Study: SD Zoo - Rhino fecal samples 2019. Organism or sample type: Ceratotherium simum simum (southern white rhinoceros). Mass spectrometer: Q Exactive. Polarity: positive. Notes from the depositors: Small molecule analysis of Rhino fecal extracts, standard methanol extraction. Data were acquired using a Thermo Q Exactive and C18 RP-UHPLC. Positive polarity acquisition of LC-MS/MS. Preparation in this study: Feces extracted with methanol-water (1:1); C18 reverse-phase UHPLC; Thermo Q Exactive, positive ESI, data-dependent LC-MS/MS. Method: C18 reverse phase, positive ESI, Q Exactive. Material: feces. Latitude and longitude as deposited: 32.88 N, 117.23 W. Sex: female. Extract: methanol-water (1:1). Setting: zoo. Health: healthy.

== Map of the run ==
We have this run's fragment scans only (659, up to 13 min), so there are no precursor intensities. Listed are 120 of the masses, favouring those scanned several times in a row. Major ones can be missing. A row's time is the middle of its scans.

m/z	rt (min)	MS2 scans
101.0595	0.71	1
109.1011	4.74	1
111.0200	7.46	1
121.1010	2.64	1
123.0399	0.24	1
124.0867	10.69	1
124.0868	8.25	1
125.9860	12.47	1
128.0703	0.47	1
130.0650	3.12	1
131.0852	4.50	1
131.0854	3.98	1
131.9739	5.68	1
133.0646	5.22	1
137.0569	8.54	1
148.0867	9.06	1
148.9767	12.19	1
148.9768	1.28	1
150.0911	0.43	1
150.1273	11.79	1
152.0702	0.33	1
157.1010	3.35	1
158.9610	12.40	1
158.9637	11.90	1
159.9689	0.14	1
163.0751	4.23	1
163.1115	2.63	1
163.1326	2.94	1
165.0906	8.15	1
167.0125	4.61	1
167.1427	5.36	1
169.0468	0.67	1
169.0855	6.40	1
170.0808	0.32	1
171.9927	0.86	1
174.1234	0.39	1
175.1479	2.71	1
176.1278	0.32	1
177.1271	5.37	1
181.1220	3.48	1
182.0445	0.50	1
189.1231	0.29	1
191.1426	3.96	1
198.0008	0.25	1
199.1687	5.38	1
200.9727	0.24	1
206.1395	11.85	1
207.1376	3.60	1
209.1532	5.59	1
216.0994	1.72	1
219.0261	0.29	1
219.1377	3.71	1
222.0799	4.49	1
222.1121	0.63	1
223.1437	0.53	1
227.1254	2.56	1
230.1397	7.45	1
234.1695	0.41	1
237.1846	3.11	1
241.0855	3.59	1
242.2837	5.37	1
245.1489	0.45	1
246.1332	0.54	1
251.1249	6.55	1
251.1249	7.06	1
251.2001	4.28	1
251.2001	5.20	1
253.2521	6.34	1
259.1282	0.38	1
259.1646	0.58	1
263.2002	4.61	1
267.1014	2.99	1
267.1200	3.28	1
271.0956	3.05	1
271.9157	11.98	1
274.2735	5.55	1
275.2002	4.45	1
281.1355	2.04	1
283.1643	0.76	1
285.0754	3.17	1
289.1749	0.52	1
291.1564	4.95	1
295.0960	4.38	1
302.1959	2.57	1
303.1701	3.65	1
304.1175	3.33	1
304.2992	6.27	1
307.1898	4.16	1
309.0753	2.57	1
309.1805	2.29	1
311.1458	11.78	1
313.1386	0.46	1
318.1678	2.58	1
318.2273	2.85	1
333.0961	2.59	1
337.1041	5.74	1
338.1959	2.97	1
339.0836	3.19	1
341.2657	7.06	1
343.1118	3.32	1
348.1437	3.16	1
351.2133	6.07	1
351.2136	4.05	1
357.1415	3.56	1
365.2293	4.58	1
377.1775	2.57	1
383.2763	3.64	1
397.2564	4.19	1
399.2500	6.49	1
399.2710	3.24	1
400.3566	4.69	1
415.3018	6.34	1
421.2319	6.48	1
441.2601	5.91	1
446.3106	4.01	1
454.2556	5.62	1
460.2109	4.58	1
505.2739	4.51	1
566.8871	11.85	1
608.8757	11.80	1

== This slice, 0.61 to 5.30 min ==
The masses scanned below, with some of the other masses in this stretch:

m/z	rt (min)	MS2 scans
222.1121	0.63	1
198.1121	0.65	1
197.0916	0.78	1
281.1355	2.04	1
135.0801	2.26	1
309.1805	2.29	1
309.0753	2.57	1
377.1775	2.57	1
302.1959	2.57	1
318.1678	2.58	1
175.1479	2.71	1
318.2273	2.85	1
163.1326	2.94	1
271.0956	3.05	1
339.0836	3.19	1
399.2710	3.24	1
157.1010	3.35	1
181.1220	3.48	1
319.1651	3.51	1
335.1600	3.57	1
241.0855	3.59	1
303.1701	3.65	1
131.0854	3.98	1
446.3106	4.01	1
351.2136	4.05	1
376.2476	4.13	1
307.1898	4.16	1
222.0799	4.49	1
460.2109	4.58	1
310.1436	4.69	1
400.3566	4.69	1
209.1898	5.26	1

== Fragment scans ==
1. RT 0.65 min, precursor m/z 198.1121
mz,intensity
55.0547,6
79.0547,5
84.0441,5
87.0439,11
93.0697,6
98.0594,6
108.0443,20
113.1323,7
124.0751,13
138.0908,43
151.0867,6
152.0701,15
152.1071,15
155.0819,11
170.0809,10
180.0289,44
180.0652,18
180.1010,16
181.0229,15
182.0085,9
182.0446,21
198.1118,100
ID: Tentative composition C10H16NO3+.
Ranked candidates for C10H15NO3 [M+H]+: Mutanocyclin, CC(=O)C1=C(O)C(CC(C)C)NC1=O 0.07; 3-ethyl-2-pentan-3-ylidene-1,3-oxazolidine-4,5-dione, CCC(CC)=C1OC(=O)C(=O)N1CC 0.04; other 0.89
Peak formulas, by exact mass: 55.0547: C4H7+; 79.0547: C6H7+; 84.0441: C4H6NO+; 87.0439: C4H7O2+; 93.0697: C7H9+; 98.0594: C5H8NO+; 108.0443: C6H6NO+ (loss of C4H10O2); 124.0751: C7H10NO+ (loss of C3H6O2); 138.0908: C8H12NO+ (loss of C2H4O2); 152.0701: C8H10NO2+ (loss of C2H6O); 152.1071: C9H14NO+ (loss of CH2O2); 170.0809: C8H12NO3+ (loss of C2H4); 180.1010: C10H14NO2+ (loss of H2O); 198.1118: precursor

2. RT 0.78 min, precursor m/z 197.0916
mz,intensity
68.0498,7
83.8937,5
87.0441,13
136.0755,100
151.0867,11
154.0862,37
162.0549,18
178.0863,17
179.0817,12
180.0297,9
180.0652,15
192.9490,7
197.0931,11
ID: C9H13N2O3+; most likely C9H12N2O3 as [M+H]+. No structure assigned.
Ranked candidates for C9H12N2O3 [M+H]+: NC(=O)c1ccn(CCCC(=O)O)c1 (in silico) 0.10; NC(=O)c1cccn1CCCC(=O)O (in silico) 0.04; other 0.86
Peak formulas, by exact mass: 68.0498: C4H6N+; 87.0441: C4H7O2+; 136.0755: C8H10NO+ (loss of CH3NO2); 151.0867: C8H11N2O+ (loss of CH2O2); 154.0862: C8H12NO2+ (loss of HNCO); 162.0549: C9H8NO2+ (loss of H2O + NH3); 179.0817: C9H11N2O2+ (loss of H2O); 180.0652: C9H10NO3+ (loss of NH3); 197.0931: precursor

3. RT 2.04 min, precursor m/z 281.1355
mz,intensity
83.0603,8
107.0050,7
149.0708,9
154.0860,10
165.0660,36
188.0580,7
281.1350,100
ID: Tentative composition C13H22NaO5+. This ion alone may not settle the call.

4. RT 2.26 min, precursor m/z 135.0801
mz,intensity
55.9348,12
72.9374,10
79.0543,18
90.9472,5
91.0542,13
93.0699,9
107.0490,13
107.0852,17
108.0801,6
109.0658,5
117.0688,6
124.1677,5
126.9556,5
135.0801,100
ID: Ion formula C9H11O+; adduct and structure open. A better scan would help confirm this.
Peak formulas, by exact mass: 79.0543: C6H7+ (loss of C3H4O); 91.0542: C7H7+ (loss of C2H4O); 93.0699: C7H9+ (loss of C2H2O); 107.0490: C7H7O+ (loss of C2H4); 107.0852: C8H11+ (loss of CO); 117.0688: C9H9+ (loss of H2O); 135.0801: precursor

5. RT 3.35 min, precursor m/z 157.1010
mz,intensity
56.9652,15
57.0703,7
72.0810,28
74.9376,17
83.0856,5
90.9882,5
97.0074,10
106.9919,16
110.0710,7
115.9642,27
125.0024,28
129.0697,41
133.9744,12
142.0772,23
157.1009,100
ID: Ion formula C12H13+; adduct and structure open. This ion alone may not settle the call.

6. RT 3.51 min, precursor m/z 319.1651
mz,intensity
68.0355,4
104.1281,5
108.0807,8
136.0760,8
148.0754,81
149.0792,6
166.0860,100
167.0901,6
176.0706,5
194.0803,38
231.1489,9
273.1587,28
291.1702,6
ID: C17H23N2O4+; most likely C17H22N2O4 as [M+H]+. No structure assigned.
Peak formulas, by exact mass: 108.0807: C7H10N+; 136.0760: C8H10NO+; 148.0754: C9H10NO+; 166.0860: C9H12NO2+; 176.0706: C10H10NO2+; 194.0803: C10H12NO3+; 231.1489: C14H19N2O+ (loss of C3H4O3); 273.1587: C16H21N2O2+ (loss of CH2O2); 291.1702: C16H23N2O3+ (loss of CO)

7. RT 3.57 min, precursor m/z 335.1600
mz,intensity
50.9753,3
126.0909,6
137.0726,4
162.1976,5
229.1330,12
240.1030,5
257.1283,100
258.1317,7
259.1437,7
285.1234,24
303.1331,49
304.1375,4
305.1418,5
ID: C17H23N2O5+; most likely C17H22N2O5 as [M+H]+. No structure assigned.
Peak formulas, by exact mass: 126.0909: C7H12NO+; 229.1330: C14H17N2O+; 257.1283: C15H17N2O2+ (loss of C2H6O3); 259.1437: C15H19N2O2+ (loss of C2H4O3); 285.1234: C16H17N2O3+; 303.1331: C16H19N2O4+ (loss of CH4O)

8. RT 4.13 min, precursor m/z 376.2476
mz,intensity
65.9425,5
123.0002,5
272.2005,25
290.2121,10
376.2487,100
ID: Ion formula C22H34NO4+; adduct and structure open.
Ranked candidates for C22H33NO4 [M+H]+: CC12CCC(=O)NC1CC(C(=O)O)C1C2CCC2(C)C(OC3CC3)CCC12 0.07; CC(C)OC(=O)OCOc1ccc2c(c1)C1(C)CCCCCC(C2)NCC1 0.04; CNc1c(C)c2c(c(CCC3CC(O)CC(=O)O3)c1C(C)C)OC(C)(C)C2 0.03; other 0.86
Peak formulas, by exact mass: 272.2005: C18H26NO+; 376.2487: precursor

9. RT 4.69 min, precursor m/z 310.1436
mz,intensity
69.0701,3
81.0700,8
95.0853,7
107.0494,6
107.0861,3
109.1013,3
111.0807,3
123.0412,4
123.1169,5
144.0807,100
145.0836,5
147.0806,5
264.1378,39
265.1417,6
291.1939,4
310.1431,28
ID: C19H20NO3+; most likely C19H19NO3 as [M+H]+. No structure assigned.
Peak formulas, by exact mass: 81.0700: C6H9+; 95.0853: C7H11+; 107.0494: C7H7O+; 123.1169: C9H15+; 144.0807: C10H10N+; 147.0806: C10H11O+; 264.1378: C18H18NO+ (loss of CH2O2); 310.1431: precursor

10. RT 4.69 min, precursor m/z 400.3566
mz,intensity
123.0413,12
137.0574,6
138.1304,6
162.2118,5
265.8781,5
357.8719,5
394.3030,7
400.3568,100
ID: Tentative composition C27H46NO+. This ion alone may not settle the call.

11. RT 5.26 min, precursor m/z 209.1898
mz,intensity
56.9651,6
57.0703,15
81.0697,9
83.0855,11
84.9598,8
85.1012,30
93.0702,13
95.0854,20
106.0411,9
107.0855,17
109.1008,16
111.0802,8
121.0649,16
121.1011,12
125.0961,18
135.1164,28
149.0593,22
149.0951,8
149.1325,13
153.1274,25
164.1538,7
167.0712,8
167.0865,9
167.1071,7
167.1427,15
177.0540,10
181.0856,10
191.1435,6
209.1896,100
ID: Ion formula C14H25O+; adduct and structure open.
Ranked candidates for C14H26O2 [M+H-H2O]+: 2,4,7,9-Tetramethyl-5-decyne-4,7-diol, CC(C)CC(C)(O)C#CC(C)(O)CC(C)C 0.24; other 0.76
Peak formulas, by exact mass: 57.0703: C4H9+; 81.0697: C6H9+; 83.0855: C6H11+; 85.1012: C6H13+; 93.0702: C7H9+; 95.0854: C7H11+; 107.0855: C8H11+; 109.1008: C8H13+; 111.0802: C7H11O+ (loss of C7H14); 121.1011: C9H13+ (loss of C5H12O); 125.0961: C8H13O+ (loss of C6H12); 135.1164: C10H15+ (loss of C4H10O); 149.1325: C11H17+ (loss of C3H8O); 153.1274: C10H17O+ (loss of C4H8); 167.1427: C11H19O+ (loss of C3H6); 209.1896: precursor

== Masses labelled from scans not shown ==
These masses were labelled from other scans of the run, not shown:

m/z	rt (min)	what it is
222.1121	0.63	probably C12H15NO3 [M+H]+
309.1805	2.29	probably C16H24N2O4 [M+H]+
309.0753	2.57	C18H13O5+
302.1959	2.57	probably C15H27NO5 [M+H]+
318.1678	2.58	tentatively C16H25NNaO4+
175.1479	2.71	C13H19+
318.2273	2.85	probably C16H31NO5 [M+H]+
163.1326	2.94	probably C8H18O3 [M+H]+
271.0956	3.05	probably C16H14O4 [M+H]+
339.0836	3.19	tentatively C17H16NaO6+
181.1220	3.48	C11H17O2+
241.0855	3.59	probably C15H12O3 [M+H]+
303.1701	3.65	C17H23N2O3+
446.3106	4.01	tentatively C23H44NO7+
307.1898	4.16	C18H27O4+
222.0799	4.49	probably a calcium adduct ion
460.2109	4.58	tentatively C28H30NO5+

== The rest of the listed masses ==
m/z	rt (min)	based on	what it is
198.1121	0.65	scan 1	tentatively C10H16NO3+
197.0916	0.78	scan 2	probably C9H12N2O3 [M+H]+
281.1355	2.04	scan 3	tentatively C13H22NaO5+
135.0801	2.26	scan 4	probably C9H11O+
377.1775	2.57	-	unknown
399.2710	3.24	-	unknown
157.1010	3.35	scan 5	probably C12H13+
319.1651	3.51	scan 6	probably C17H22N2O4 [M+H]+
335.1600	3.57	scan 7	probably C17H22N2O5 [M+H]+
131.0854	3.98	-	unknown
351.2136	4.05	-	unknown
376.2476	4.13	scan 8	C22H34NO4+
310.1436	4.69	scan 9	probably C19H19NO3 [M+H]+
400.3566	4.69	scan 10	tentatively C27H46NO+
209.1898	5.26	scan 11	C14H25O+